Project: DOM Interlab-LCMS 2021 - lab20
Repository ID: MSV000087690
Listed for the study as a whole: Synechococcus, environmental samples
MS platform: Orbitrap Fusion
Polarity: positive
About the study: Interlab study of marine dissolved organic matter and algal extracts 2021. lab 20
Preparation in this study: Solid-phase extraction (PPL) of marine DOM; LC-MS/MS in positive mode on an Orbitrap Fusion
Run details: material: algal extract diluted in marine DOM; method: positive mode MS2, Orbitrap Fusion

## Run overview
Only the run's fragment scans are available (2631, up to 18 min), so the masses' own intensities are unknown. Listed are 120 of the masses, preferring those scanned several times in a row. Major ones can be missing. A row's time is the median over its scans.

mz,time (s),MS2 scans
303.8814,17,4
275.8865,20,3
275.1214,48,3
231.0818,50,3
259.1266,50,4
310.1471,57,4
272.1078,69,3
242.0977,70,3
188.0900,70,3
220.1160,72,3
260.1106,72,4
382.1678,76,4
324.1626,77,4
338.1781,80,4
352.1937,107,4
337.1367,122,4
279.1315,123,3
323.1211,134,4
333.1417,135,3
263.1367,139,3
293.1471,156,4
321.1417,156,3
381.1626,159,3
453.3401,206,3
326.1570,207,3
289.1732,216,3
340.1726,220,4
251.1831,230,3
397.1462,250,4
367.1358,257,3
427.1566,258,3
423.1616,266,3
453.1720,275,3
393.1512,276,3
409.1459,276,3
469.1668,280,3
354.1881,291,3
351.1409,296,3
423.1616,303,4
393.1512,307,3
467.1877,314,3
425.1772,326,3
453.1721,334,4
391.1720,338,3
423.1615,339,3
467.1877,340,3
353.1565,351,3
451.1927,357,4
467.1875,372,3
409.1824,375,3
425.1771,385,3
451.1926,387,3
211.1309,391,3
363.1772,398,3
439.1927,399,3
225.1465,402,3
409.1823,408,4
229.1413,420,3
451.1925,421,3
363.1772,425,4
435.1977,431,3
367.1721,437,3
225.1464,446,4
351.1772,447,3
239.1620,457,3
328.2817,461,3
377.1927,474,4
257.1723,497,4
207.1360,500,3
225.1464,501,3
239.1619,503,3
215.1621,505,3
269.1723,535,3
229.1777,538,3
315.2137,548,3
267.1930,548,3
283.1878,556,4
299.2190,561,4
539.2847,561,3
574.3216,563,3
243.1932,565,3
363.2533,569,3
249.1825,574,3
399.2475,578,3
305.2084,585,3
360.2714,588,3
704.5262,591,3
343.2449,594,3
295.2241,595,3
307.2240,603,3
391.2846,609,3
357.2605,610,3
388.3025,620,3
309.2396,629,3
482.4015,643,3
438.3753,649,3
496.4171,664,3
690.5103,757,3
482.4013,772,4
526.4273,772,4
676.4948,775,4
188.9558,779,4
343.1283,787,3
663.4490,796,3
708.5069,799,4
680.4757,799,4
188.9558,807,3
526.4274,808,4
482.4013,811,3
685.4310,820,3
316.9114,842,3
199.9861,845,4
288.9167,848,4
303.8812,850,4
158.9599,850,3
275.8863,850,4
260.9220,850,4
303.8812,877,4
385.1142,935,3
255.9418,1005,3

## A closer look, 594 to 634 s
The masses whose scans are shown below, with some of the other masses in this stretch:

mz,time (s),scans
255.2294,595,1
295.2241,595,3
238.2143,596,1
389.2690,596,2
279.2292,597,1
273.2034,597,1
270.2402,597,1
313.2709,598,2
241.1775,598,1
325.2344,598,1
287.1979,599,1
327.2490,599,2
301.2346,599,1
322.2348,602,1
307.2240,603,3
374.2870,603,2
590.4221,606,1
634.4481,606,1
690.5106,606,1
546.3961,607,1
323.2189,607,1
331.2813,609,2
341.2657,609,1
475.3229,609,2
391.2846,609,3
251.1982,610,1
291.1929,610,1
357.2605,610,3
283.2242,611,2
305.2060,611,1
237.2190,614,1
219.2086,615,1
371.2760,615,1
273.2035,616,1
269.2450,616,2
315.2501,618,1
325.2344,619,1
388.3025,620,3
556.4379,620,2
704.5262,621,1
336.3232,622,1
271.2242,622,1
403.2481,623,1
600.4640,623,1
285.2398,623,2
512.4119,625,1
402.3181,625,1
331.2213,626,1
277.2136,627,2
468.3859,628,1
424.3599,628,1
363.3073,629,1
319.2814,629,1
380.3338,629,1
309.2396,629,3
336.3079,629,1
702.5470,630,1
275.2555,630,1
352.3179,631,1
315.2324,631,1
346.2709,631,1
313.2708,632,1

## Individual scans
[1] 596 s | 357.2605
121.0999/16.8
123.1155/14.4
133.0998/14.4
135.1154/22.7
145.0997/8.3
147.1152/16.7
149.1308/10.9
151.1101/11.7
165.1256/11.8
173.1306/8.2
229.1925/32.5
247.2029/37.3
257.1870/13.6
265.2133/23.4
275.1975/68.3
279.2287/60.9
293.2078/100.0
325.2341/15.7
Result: C20H37O5+; most likely C20H36O5 as [M+H]+. No structure assigned. (p = 0.98).
Peak formulas, by exact mass:
- 121.0999: C9H13+
- 123.1155: C9H15+
- 133.0998: C10H13+
- 135.1154: C10H15+
- 145.0997: C11H13+
- 147.1152: C11H15+
- 149.1308: C11H17+
- 151.1101: C10H15O+
- 165.1256: C11H17O+ loss of C9H20O4
- 173.1306: C13H17+
- 229.1925: C17H25+
- 247.2029: C17H27O+
- 257.1870: C18H25O+
- 265.2133: C17H29O2+ loss of C3H8O3
- 275.1975: C18H27O2+
- 279.2287: C18H31O2+ loss of C2H6O3
- 293.2078: C18H29O3+
- 325.2341: C19H33O4+ loss of CH4O

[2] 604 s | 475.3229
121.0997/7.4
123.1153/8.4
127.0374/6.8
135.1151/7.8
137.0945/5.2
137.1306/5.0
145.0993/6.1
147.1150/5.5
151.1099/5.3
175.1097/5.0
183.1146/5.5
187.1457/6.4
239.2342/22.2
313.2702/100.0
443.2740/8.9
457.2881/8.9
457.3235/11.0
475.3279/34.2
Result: Precursor loses C6H10O5 to 313.2702. Low-mass fragments fit 151.1099 C10H15O+, 147.1150 C11H15+, 145.0993 C11H13+, 137.1306 C10H17+, 137.0945 C9H13O+, 135.1151 C10H15+, 127.0374 C6H7O3+, 123.1153 C9H15+, 121.0997 C9H13+. Formula candidates: C25H47O8+ 0.42. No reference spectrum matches.

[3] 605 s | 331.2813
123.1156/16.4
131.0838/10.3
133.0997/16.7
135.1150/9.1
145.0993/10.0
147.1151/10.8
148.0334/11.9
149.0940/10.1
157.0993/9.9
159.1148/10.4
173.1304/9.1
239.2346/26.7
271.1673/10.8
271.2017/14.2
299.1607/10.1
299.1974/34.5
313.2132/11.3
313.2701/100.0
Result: A weak lead: MG 16:0, C19H38O4, [M+H]+. (p = 0.57).
Peak formulas, by exact mass:
- 123.1156: C9H15+
- 131.0838: C10H11+
- 133.0997: C10H13+
- 135.1150: C10H15+
- 145.0993: C11H13+
- 147.1151: C11H15+
- 149.0940: C10H13O+
- 159.1148: C12H15+
- 173.1304: C13H17+
- 239.2346: C16H31O+ loss of C3H8O3
- 313.2701: C19H37O3+ loss of H2O

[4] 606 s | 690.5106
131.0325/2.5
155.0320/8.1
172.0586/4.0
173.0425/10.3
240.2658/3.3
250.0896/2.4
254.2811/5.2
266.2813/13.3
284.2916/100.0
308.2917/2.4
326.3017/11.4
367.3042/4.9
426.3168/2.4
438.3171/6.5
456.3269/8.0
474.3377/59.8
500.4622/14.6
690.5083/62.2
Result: Formula candidates: C37H72NO10+ 0.59. If right, neutral C37H71NO10, [M+H]+. Assuming C37H72NO10+: fragments: 500.4622 C30H62NO4+, 474.3377 C25H48NO7+, 456.3269 C25H46NO6+, 326.3017 C20H40NO2+, 284.2916 C18H38NO+, 266.2813 C18H36N+, 254.2811 C17H36N+, 173.0425 C7H9O5+, 155.0320 C7H7O4+. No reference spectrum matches.

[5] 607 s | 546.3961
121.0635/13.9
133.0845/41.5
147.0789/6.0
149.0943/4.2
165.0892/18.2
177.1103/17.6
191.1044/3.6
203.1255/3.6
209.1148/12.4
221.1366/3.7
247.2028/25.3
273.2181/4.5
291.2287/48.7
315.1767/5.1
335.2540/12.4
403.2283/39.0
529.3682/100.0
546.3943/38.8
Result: C29H56NO8+; most likely C29H52O8 as [M+NH4]+. No structure assigned. (p = 0.97). Class: Benzene and substituted derivatives.
Chance of each structure for C29H52O8 [M+NH4]+:
- CCCCCCC(C)(C)c1ccc(OCCOCCOCCOCCOCCOCCOCCO)cc1: 0.31
- CCCCCCCCCc1ccc(OCCOCCOCCOCCOCCOCCOCCO)cc1: 0.15
- CCC(C)CCC(CC)c1ccc(OCCOCCOCCOCCOCCOCCOCCO)cc1: 0.05
- CC(C)CCCCCCc1ccc(OCCOCCOCCOCCOCCOCCOCCO)cc1: 0.04
- none of these: 0.45
Peak formulas, by exact mass:
- 121.0635: C8H9O+
- 147.0789: C10H11O+
- 149.0943: C10H13O+
- 165.0892: C10H13O2+
- 209.1148: C12H17O3+
- 247.2028: C17H27O+
- 273.2181: C19H29O+
- 291.2287: C19H31O2+
- 315.1767: C16H27O6+
- 403.2283: C20H35O8+ loss of C9H21N
- 529.3682: C29H53O8+ loss of NH3
- 546.3943: C29H56NO8+ (precursor)

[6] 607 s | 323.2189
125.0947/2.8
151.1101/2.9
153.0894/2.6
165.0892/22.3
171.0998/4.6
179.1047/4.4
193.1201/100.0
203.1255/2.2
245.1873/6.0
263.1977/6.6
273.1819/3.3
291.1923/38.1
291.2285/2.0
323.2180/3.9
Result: C19H31O4+; most likely C19H30O4 as [M+H]+. No structure assigned. (p = 0.86).
Peak formulas, by exact mass:
- 165.0892: C10H13O2+ loss of C9H18O2
- 171.0998: C9H15O3+ loss of C10H16O
- 179.1047: C11H15O2+ loss of C8H16O2
- 193.1201: C12H17O2+ loss of C7H14O2
- 245.1873: C17H25O+ loss of C2H6O3
- 263.1977: C17H27O2+ loss of C2H4O2
- 291.1923: C18H27O3+ loss of CH4O
- 323.2180: C19H31O4+ (precursor)

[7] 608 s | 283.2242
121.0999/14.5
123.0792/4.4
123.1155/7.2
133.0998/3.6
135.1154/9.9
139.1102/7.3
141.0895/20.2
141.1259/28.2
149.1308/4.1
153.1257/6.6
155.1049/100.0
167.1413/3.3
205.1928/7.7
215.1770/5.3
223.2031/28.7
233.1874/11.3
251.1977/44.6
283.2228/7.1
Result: The ion is C17H31O3+. (p = 0.98).
Peak formulas, by exact mass:
- 121.0999: C9H13+ loss of C8H18O3
- 123.0792: C8H11O+ loss of C9H20O2
- 123.1155: C9H15+ loss of C8H16O3
- 135.1154: C10H15+ loss of C7H16O3
- 139.1102: C9H15O+ loss of C8H16O2
- 141.0895: C8H13O2+ loss of C9H18O
- 141.1259: C9H17O+ loss of C8H14O2
- 149.1308: C11H17+ loss of C6H14O3
- 153.1257: C10H17O+ loss of C7H14O2
- 155.1049: C9H15O2+ loss of C8H16O
- 205.1928: C15H25+ loss of C2H6O3
- 215.1770: C16H23+
- 223.2031: C15H27O+ loss of C2H4O2
- 233.1874: C16H25O+
- 251.1977: C16H27O2+ loss of CH4O
- 283.2228: C17H31O3+ (precursor)

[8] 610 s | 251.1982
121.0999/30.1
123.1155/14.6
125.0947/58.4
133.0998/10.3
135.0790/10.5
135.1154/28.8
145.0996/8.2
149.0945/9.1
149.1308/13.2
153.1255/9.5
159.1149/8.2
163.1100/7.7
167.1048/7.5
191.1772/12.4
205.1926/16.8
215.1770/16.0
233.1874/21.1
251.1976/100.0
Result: The ion is C16H27O2+. (p = 1.00).
Peak formulas, by exact mass:
- 121.0999: C9H13+ loss of C7H14O2
- 123.1155: C9H15+ loss of C7H12O2
- 125.0947: C8H13O+ loss of C8H14O
- 133.0998: C10H13+ loss of C6H14O2
- 135.0790: C9H11O+ loss of C7H16O
- 135.1154: C10H15+ loss of C6H12O2
- 149.0945: C10H13O+ loss of C6H14O
- 149.1308: C11H17+ loss of C5H10O2
- 153.1255: C10H17O+ loss of C6H10O
- 163.1100: C11H15O+ loss of C5H12O
- 167.1048: C10H15O2+ loss of C6H12
- 191.1772: C14H23+ loss of C2H4O2
- 205.1926: C15H25+ loss of CH2O2
- 215.1770: C16H23+ loss of 2 H2O
- 233.1874: C16H25O+ loss of H2O
- 251.1976: C16H27O2+ (precursor)

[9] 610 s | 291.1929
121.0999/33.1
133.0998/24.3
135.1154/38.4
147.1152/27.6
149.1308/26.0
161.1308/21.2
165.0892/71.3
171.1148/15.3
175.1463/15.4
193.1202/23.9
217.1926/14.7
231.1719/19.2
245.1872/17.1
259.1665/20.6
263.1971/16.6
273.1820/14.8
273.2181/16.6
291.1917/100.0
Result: The ion is C18H27O3+. (p = 0.99).
Peak formulas, by exact mass:
- 121.0999: C9H13+ loss of C9H14O3
- 133.0998: C10H13+ loss of C8H14O3
- 135.1154: C10H15+ loss of C8H12O3
- 147.1152: C11H15+ loss of C7H12O3
- 149.1308: C11H17+ loss of C7H10O3
- 161.1308: C12H17+ loss of C6H10O3
- 165.0892: C10H13O2+ loss of C8H14O
- 171.1148: C13H15+ loss of C5H12O3
- 175.1463: C13H19+ loss of C5H8O3
- 193.1202: C12H17O2+ loss of C6H10O
- 217.1926: C16H25+ loss of C2H2O3
- 231.1719: C16H23O+ loss of C2H4O2
- 245.1872: C17H25O+ loss of CH2O2
- 259.1665: C17H23O2+ loss of CH4O
- 263.1971: C17H27O2+ loss of CO
- 273.1820: C18H25O2+ loss of H2O
- 291.1917: C18H27O3+ (precursor)

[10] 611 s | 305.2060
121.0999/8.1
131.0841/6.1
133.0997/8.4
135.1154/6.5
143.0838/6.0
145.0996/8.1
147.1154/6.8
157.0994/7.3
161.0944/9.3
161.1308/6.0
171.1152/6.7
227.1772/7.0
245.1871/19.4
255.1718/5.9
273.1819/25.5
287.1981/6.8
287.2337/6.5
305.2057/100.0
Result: The ion is C17H30NaO3+. This ion alone may not settle the call. (p = 0.94).
Peak formulas, by exact mass:
- 121.0999: C9H13+ loss of C8H17NaO3
- 131.0841: C10H11+
- 133.0997: C10H13+
- 135.1154: C10H15+ loss of C7H15NaO3
- 143.0838: C11H11+
- 145.0996: C11H13+
- 147.1154: C11H15+
- 157.0994: C12H13+
- 161.0944: C11H13O+
- 161.1308: C12H17+
- 227.1772: C17H23+
- 245.1871: C17H25O+
- 305.2057: C17H30NaO3+ (precursor)

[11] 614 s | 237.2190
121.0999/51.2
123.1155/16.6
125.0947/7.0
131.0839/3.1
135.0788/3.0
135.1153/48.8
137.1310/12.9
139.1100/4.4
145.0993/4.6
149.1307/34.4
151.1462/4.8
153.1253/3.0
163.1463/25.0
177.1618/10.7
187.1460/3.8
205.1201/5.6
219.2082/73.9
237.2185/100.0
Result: The ion is C16H29O+. (p = 1.00).
Peak formulas, by exact mass:
- 121.0999: C9H13+ loss of C7H16O
- 123.1155: C9H15+ loss of C7H14O
- 125.0947: C8H13O+ loss of C8H16
- 135.1153: C10H15+ loss of C6H14O
- 137.1310: C10H17+ loss of C6H12O
- 139.1100: C9H15O+ loss of C7H14
- 149.1307: C11H17+ loss of C5H12O
- 151.1462: C11H19+ loss of C5H10O
- 153.1253: C10H17O+ loss of C6H12
- 163.1463: C12H19+ loss of C4H10O
- 177.1618: C13H21+ loss of C3H8O
- 219.2082: C16H27+ loss of H2O
- 237.2185: C16H29O+ (precursor)

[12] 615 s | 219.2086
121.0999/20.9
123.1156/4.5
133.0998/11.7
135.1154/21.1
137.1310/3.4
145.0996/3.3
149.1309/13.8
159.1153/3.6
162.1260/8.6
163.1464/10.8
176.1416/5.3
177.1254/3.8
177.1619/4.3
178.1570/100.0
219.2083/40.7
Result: The ion is C16H27+.

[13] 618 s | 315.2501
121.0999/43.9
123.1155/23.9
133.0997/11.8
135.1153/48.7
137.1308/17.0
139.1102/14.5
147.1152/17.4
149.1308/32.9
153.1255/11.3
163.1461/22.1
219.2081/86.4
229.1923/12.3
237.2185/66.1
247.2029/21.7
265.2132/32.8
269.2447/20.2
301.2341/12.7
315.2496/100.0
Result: C18H35O4+; most likely C18H34O4 as [M+H]+. No structure assigned. (p = 0.98).
Peak formulas, by exact mass:
- 121.0999: C9H13+
- 123.1155: C9H15+ loss of C9H20O4
- 133.0997: C10H13+
- 135.1153: C10H15+
- 137.1308: C10H17+ loss of C8H18O4
- 139.1102: C9H15O+ loss of C9H20O3
- 147.1152: C11H15+
- 149.1308: C11H17+
- 153.1255: C10H17O+ loss of C8H18O3
- 163.1461: C12H19+
- 219.2081: C16H27+
- 229.1923: C17H25+
- 237.2185: C16H29O+ loss of C2H6O3
- 247.2029: C17H27O+
- 265.2132: C17H29O2+
- 269.2447: C17H33O2+ loss of CH2O2
- 301.2341: C17H33O4+ loss of CH2
- 315.2496: C18H35O4+ (precursor)

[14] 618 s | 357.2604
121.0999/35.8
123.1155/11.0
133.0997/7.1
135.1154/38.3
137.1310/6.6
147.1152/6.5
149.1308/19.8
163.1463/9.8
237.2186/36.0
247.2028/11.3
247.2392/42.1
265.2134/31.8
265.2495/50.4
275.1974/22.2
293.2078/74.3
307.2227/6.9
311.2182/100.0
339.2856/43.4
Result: C20H37O5+; most likely C20H36O5 as [M+H]+. No structure assigned. (p = 0.97).
Peak formulas, by exact mass:
- 121.0999: C9H13+
- 123.1155: C9H15+
- 133.0997: C10H13+
- 135.1154: C10H15+
- 137.1310: C10H17+
- 147.1152: C11H15+
- 149.1308: C11H17+
- 163.1463: C12H19+ loss of C8H18O5
- 237.2186: C16H29O+ loss of C4H8O4
- 247.2028: C17H27O+
- 247.2392: C18H31+ loss of C2H6O5
- 265.2134: C17H29O2+ loss of C3H8O3
- 265.2495: C18H33O+ loss of C2H4O4
- 275.1974: C18H27O2+
- 293.2078: C18H29O3+
- 307.2227: C19H31O3+
- 311.2182: C18H31O4+ loss of C2H6O

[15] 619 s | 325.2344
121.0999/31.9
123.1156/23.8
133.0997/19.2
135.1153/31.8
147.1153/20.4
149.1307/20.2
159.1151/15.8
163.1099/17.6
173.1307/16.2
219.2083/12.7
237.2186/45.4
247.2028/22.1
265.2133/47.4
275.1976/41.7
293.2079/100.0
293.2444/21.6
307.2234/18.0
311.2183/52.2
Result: The ion is C19H33O4+. (p = 1.00).
Peak formulas, by exact mass:
- 121.0999: C9H13+
- 123.1156: C9H15+
- 133.0997: C10H13+ loss of C9H20O4
- 135.1153: C10H15+ loss of C9H18O4
- 147.1153: C11H15+ loss of C8H18O4
- 149.1307: C11H17+ loss of C8H16O4
- 159.1151: C12H15+
- 163.1099: C11H15O+ loss of C8H18O3
- 173.1307: C13H17+
- 219.2083: C16H27+ loss of C3H6O4
- 237.2186: C16H29O+ loss of C3H4O3
- 247.2028: C17H27O+ loss of C2H6O3
- 265.2133: C17H29O2+ loss of C2H4O2
- 275.1976: C18H27O2+
- 293.2079: C18H29O3+ loss of CH4O
- 307.2234: C19H31O3+ loss of H2O
- 311.2183: C18H31O4+ loss of CH2

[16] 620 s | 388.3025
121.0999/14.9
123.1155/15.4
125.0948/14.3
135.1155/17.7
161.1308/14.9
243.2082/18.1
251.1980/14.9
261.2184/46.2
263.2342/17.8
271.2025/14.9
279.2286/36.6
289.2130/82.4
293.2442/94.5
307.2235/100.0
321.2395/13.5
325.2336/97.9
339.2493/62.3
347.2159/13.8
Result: C21H42NO5+; most likely C21H38O5 as [M+NH4]+. No structure assigned. (p = 0.94).
Peak formulas, by exact mass:
- 121.0999: C9H13+
- 123.1155: C9H15+
- 125.0948: C8H13O+
- 135.1155: C10H15+
- 161.1308: C12H17+
- 243.2082: C18H27+
- 261.2184: C18H29O+
- 263.2342: C18H31O+
- 271.2025: C19H27O+
- 279.2286: C18H31O2+
- 289.2130: C19H29O2+
- 293.2442: C19H33O2+
- 307.2235: C19H31O3+
- 321.2395: C20H33O3+
- 325.2336: C19H33O4+
- 339.2493: C20H35O4+

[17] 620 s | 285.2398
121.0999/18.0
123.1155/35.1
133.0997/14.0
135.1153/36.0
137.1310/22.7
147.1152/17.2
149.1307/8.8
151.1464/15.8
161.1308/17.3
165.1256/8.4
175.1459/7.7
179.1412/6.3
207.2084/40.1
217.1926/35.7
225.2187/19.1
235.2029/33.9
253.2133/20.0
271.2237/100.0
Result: The ion is C17H33O3+. (p = 1.00). Class: Fatty Acyls. May be an in-source fragment.
Peak formulas, by exact mass:
- 121.0999: C9H13+
- 123.1155: C9H15+ loss of C8H18O3
- 133.0997: C10H13+
- 135.1153: C10H15+
- 137.1310: C10H17+ loss of C7H16O3
- 147.1152: C11H15+
- 149.1307: C11H17+
- 151.1464: C11H19+ loss of C6H14O3
- 207.2084: C15H27+ loss of C2H6O3
- 217.1926: C16H25+
- 225.2187: C15H29O+ loss of C2H4O2
- 235.2029: C16H27O+
- 253.2133: C16H29O2+ loss of CH4O
- 271.2237: C16H31O3+ loss of CH2

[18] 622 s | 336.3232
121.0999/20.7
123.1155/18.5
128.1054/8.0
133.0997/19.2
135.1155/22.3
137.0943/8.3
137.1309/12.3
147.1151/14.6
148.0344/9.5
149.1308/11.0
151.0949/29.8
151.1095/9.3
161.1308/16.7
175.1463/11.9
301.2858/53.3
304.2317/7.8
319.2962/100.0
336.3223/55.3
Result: The ion is C22H42NO+. (p = 0.97).
Peak formulas, by exact mass:
- 121.0999: C9H13+
- 123.1155: C9H15+
- 128.1054: C7H14NO+
- 133.0997: C10H13+
- 135.1155: C10H15+
- 137.0943: C9H13O+ loss of C13H29N
- 137.1309: C10H17+ loss of C12H25NO
- 147.1151: C11H15+
- 149.1308: C11H17+ loss of C11H25NO
- 151.1095: C10H15O+ loss of C12H27N
- 161.1308: C12H17+
- 175.1463: C13H19+
- 301.2858: C22H37+ loss of H2O + NH3
- 319.2962: C22H39O+ loss of NH3
- 336.3223: C22H42NO+ (precursor)

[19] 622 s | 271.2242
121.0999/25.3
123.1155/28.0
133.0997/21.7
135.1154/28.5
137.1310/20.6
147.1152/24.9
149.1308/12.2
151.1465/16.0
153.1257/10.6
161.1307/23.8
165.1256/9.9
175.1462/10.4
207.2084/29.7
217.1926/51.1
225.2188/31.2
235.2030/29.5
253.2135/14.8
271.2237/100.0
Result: The ion is C16H31O3+. (p = 0.99).
Peak formulas, by exact mass:
- 121.0999: C9H13+
- 123.1155: C9H15+ loss of C7H16O3
- 133.0997: C10H13+
- 135.1154: C10H15+
- 137.1310: C10H17+ loss of C6H14O3
- 147.1152: C11H15+
- 149.1308: C11H17+
- 151.1465: C11H19+ loss of C5H12O3
- 153.1257: C10H17O+ loss of C6H14O2
- 175.1462: C13H19+
- 207.2084: C15H27+ loss of CH2O2 + H2O
- 217.1926: C16H25+ loss of 3 H2O
- 225.2188: C15H29O+ loss of CH2O2
- 235.2030: C16H27O+ loss of 2 H2O
- 253.2135: C16H29O2+ loss of H2O
- 271.2237: C16H31O3+ (precursor)

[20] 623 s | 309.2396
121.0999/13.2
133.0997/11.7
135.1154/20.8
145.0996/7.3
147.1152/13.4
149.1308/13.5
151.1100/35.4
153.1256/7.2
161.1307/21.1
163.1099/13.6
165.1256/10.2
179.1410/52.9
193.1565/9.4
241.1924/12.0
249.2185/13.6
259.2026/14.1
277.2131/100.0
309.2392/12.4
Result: The ion is C19H33O3+. (p = 0.98). Class: Fatty Acyls. This scan alone may not settle the call.
Peak formulas, by exact mass:
- 121.0999: C9H13+ loss of C10H20O3
- 133.0997: C10H13+ loss of C9H20O3
- 135.1154: C10H15+ loss of C9H18O3
- 145.0996: C11H13+
- 147.1152: C11H15+ loss of C8H18O3
- 149.1308: C11H17+ loss of C8H16O3
- 151.1100: C10H15O+ loss of C9H18O2
- 153.1256: C10H17O+ loss of C9H16O2
- 161.1307: C12H17+ loss of C7H16O3
- 163.1099: C11H15O+ loss of C8H18O2
- 165.1256: C11H17O+ loss of C8H16O2
- 179.1410: C12H19O+ loss of C7H14O2
- 193.1565: C13H21O+ loss of C6H12O2
- 241.1924: C18H25+
- 249.2185: C17H29O+ loss of C2H4O2
- 259.2026: C18H27O+
- 277.2131: C18H29O2+ loss of CH4O
- 309.2392: C19H33O3+ (precursor)

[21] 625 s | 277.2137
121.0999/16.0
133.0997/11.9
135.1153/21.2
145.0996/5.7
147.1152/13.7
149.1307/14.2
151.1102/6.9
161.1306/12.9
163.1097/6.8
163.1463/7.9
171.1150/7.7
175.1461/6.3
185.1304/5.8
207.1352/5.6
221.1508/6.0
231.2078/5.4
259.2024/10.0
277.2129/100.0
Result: The ion is C18H29O2+. (p = 1.00).
Peak formulas, by exact mass:
- 121.0999: C9H13+ loss of C9H16O2
- 133.0997: C10H13+ loss of C8H16O2
- 135.1153: C10H15+ loss of C8H14O2
- 145.0996: C11H13+ loss of C7H16O2
- 147.1152: C11H15+ loss of C7H14O2
- 149.1307: C11H17+ loss of C7H12O2
- 151.1102: C10H15O+ loss of C8H14O
- 161.1306: C12H17+ loss of C6H12O2
- 163.1097: C11H15O+ loss of C7H14O
- 163.1463: C12H19+ loss of C6H10O2
- 175.1461: C13H19+ loss of C5H10O2
- 207.1352: C13H19O2+ loss of C5H10
- 221.1508: C14H21O2+ loss of C4H8
- 231.2078: C17H27+ loss of CH2O2
- 259.2024: C18H27O+ loss of H2O
- 277.2129: C18H29O2+ (precursor)

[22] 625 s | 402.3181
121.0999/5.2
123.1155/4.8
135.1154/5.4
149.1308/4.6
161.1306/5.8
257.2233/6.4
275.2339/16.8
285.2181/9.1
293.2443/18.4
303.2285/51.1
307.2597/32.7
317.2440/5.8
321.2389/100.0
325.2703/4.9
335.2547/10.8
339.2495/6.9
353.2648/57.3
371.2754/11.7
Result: The ion is C22H44NO5+. (p = 1.00).
Peak formulas, by exact mass:
- 121.0999: C9H13+
- 123.1155: C9H15+
- 135.1154: C10H15+
- 149.1308: C11H17+
- 161.1306: C12H17+
- 257.2233: C19H29+
- 275.2339: C19H31O+
- 285.2181: C20H29O+
- 293.2443: C19H33O2+
- 303.2285: C20H31O2+
- 307.2597: C20H35O2+
- 317.2440: C21H33O2+
- 321.2389: C20H33O3+
- 325.2703: C20H37O3+ loss of C2H7NO2
- 335.2547: C21H35O3+
- 339.2495: C20H35O4+
- 353.2648: C21H37O4+
- 371.2754: C21H39O5+ loss of CH5N

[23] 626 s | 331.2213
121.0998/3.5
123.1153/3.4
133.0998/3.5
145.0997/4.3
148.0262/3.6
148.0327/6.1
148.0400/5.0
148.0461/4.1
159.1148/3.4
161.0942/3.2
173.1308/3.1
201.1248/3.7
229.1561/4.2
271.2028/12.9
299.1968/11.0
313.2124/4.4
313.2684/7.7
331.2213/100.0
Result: The ion is C19H32NaO3+. This ion alone may not settle the call.

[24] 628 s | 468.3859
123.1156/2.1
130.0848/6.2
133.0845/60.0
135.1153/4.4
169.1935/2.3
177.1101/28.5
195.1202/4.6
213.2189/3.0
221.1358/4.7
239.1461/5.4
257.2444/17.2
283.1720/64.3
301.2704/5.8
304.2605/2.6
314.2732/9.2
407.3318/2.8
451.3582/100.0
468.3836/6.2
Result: C24H54NO7+; most likely C24H50O7 as [M+NH4]+. No structure assigned. (p = 0.93). Class: Organooxygen compounds.
Chance of each structure for C24H50O7 [M+NH4]+:
- Hexaethylene glycol monododecyl ether, CCCCCCCCCCCCOCCOCCOCCOCCOCCOCCO: 0.45
- CCCCCCCCCCC(C)OCCOCCOCCOCCOCCOCCO (in silico): 0.04
- CCCCCCCC(CCCC)OCCOCCOCCOCCOCCOCCO: 0.03
- none of these: 0.48
Peak formulas, by exact mass:
- 135.1153: C10H15+
- 195.1202: C8H19O5+
- 239.1461: C10H23O6+
- 257.2444: C16H33O2+
- 283.1720: C12H27O7+ loss of C12H27N
- 451.3582: C24H51O7+ loss of NH3
- 468.3836: C24H54NO7+ (precursor)

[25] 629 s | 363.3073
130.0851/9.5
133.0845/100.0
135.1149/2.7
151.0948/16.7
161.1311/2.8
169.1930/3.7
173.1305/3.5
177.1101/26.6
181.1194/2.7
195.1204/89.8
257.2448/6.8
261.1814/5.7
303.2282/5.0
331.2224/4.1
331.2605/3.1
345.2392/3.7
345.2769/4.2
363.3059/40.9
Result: The ion is C20H43O5+. (p = 1.00). Class: Organooxygen compounds.
Peak formulas, by exact mass:
- 151.0948: C6H15O4+
- 195.1204: C8H19O5+ loss of C12H24
- 257.2448: C16H33O2+ loss of C4H10O3
- 363.3059: C20H43O5+ (precursor)

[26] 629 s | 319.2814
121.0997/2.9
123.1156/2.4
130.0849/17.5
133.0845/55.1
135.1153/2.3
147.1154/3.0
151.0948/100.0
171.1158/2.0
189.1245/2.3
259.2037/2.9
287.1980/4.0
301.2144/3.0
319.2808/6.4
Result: C18H39O4+; most likely C18H38O4 as [M+H]+. No structure assigned. (p = 0.97).
Chance of each structure for C18H38O4 [M+H]+:
- Triethylene Glycol Monododecyl Ether, CCCCCCCCCCCCOCCOCCOCCO: 0.18
- none of these: 0.82
Peak formulas, by exact mass:
- 151.0948: C6H15O4+ loss of C12H24
- 319.2808: C18H39O4+ (precursor)

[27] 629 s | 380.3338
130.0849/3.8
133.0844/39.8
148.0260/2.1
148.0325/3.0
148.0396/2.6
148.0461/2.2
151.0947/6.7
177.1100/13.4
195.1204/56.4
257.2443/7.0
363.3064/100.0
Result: Likely 3,6,9,12-Tetraoxatetracosan-1-ol, CCCCCCCCCCCCOCCOCCOCCOCCO or a close isomer (C20H42O5, [M+NH4]+). (p = 0.77).
Peak formulas, by exact mass:
- 151.0947: C6H15O4+
- 195.1204: C8H19O5+ loss of C12H27N
- 363.3064: C20H43O5+ loss of NH3

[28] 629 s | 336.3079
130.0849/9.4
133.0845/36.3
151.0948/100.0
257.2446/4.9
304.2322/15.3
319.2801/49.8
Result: Appears at about the same time as scan 26, and together they fit one molecule, C18H38O4, as [M+H]+ there and [M+NH4]+ here. Likely Triethylene Glycol Monododecyl Ether, CCCCCCCCCCCCOCCOCCOCCO or a close isomer (C18H38O4, [M+NH4]+). (p = 0.76). Class: Organooxygen compounds.
Peak formulas, by exact mass:
- 151.0948: C6H15O4+ loss of C12H27N
- 257.2446: C16H33O2+
- 319.2801: C18H39O4+ loss of NH3

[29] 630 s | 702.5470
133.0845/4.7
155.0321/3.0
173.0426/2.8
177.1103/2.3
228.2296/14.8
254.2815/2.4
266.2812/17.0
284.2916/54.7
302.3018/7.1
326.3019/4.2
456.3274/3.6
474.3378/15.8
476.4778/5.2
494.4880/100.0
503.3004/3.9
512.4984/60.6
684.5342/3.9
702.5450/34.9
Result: C39H76NO9+; most likely C39H75NO9 as [M+H]+. No structure assigned. (p = 0.82). Class: Sphingolipids.
Peak formulas, by exact mass:
- 228.2296: C14H30NO+
- 266.2812: C18H36N+
- 284.2916: C18H38NO+
- 302.3018: C18H40NO2+
- 326.3019: C20H40NO2+
- 474.3378: C25H48NO7+
- 476.4778: C32H62NO+
- 494.4880: C32H64NO2+
- 512.4984: C32H66NO3+ loss of C7H10O6
- 702.5450: C39H76NO9+ (precursor)

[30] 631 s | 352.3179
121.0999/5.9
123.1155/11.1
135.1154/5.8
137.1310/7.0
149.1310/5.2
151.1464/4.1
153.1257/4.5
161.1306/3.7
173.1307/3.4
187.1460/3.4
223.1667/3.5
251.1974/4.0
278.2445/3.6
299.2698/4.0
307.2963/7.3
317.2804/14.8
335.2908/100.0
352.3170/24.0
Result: The ion is C22H42NO2+. (p = 0.99).
Peak formulas, by exact mass:
- 121.0999: C9H13+
- 123.1155: C9H15+
- 135.1154: C10H15+
- 137.1310: C10H17+
- 149.1310: C11H17+
- 151.1464: C11H19+
- 153.1257: C10H17O+ loss of C12H25NO
- 251.1974: C16H27O2+ loss of C6H15N
- 307.2963: C21H39O+ loss of CH3NO
- 317.2804: C22H37O+ loss of H2O + NH3
- 335.2908: C22H39O2+ loss of NH3
- 352.3170: C22H42NO2+ (precursor)

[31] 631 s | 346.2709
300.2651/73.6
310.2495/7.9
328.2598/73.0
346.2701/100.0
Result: The ion is C22H36NO2+. (p = 1.00).
Peak formulas, by exact mass:
- 300.2651: C21H34N+ loss of CH2O2
- 310.2495: C22H32N+ loss of 2 H2O
- 328.2598: C22H34NO+ loss of H2O
- 346.2701: C22H36NO2+ (precursor)

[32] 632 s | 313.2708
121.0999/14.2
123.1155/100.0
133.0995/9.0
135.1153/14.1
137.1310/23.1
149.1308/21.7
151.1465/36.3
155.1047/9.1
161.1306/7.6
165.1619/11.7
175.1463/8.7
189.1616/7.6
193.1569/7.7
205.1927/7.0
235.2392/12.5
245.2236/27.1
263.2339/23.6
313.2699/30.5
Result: C19H37O3+; most likely C19H36O3 as [M+H]+. No structure assigned. (p = 0.90).
Peak formulas, by exact mass:
- 121.0999: C9H13+
- 123.1155: C9H15+ loss of C10H22O3
- 133.0995: C10H13+
- 135.1153: C10H15+
- 137.1310: C10H17+ loss of C9H20O3
- 149.1308: C11H17+
- 151.1465: C11H19+ loss of C8H18O3
- 155.1047: C9H15O2+ loss of C10H22O
- 161.1306: C12H17+
- 165.1619: C12H21+ loss of C7H16O3
- 235.2392: C17H31+ loss of C2H6O3
- 245.2236: C18H29+
- 263.2339: C18H31O+
- 313.2699: C19H37O3+ (precursor)

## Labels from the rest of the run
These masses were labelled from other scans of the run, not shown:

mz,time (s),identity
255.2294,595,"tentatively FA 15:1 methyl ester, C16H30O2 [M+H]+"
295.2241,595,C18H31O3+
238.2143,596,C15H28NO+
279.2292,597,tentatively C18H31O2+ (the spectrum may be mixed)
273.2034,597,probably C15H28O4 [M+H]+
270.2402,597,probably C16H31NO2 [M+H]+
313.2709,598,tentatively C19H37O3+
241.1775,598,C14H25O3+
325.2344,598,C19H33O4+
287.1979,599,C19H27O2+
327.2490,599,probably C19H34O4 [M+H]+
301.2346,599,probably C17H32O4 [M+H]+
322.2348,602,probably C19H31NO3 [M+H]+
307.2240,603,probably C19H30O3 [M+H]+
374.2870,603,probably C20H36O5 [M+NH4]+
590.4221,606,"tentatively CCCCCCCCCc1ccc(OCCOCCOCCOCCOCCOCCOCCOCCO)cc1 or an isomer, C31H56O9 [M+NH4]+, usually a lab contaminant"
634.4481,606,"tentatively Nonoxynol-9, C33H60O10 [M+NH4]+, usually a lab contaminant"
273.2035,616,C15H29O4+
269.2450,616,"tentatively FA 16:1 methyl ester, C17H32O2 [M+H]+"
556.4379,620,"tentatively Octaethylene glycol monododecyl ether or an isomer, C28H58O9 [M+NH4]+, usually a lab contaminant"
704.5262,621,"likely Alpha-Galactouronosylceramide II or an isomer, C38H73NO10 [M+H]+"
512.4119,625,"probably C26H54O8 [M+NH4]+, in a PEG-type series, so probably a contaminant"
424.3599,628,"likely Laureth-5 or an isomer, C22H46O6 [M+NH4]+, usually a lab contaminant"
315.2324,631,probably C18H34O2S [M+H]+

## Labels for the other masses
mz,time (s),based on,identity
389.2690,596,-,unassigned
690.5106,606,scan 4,unassigned
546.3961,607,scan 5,probably C29H52O8 [M+NH4]+
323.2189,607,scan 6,probably C19H30O4 [M+H]+
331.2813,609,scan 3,"tentatively MG 16:0, C19H38O4 [M+H]+"
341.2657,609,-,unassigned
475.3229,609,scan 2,unassigned
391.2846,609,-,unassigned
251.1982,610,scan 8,C16H27O2+
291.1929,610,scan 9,C18H27O3+
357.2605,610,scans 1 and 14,probably C20H36O5 [M+H]+
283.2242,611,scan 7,C17H31O3+
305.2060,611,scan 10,probably C17H30NaO3+
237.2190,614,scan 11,C16H29O+
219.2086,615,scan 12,probably C16H27+
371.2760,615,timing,probably [M+H]+ of the molecule that gives 388.3025 (C21H38O5)
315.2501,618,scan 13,probably C18H34O4 [M+H]+
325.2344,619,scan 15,C19H33O4+
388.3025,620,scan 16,probably C21H38O5 [M+NH4]+
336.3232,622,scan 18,C22H42NO+
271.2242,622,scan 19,C16H31O3+
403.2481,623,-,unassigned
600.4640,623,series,"probably an ethoxylated polymer, one of a series 44.026 Da apart in neutral mass"
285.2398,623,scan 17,C17H33O3+
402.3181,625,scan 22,C22H44NO5+
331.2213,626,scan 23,probably C19H32NaO3+
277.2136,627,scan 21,C18H29O2+
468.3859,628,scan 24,"probably C24H50O7 [M+NH4]+, in a PEG-type series, so probably a contaminant"
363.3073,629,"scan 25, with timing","probably [M+H]+ of the molecule that gives 380.3338 (likely 3,6,9,12-Tetraoxatetracosan-1-ol or an isomer), usually a lab contaminant"
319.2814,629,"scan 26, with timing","probably [M+H]+ of the molecule that gives 336.3079 (likely Triethylene Glycol Monododecyl Ether or an isomer), usually a lab contaminant"
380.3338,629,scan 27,"likely 3,6,9,12-Tetraoxatetracosan-1-ol or an isomer, C20H42O5 [M+NH4]+, usually a lab contaminant"
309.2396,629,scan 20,probably C19H33O3+
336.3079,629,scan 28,"likely Triethylene Glycol Monododecyl Ether or an isomer, C18H38O4 [M+NH4]+, usually a lab contaminant"
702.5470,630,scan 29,probably C39H75NO9 [M+H]+
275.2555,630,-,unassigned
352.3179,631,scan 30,C22H42NO2+
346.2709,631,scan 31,C22H36NO2+
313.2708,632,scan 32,probably C19H36O3 [M+H]+

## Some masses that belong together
- At 620 s, 2 masses probably come from one molecule, C21H38O5: 388.3025 [M+NH4]+ and 371.2760 [M+H]+.
- At 629 s, 2 masses probably come from one molecule, likely 3,6,9,12-Tetraoxatetracosan-1-ol or an isomer (C20H42O5), usually a lab contaminant: 380.3338 [M+NH4]+ and 363.3073 [M+H]+.
- At 629 s, 2 masses probably come from one molecule, likely Triethylene Glycol Monododecyl Ether or an isomer (C18H38O4), usually a lab contaminant: 336.3079 [M+NH4]+ and 319.2814 [M+H]+.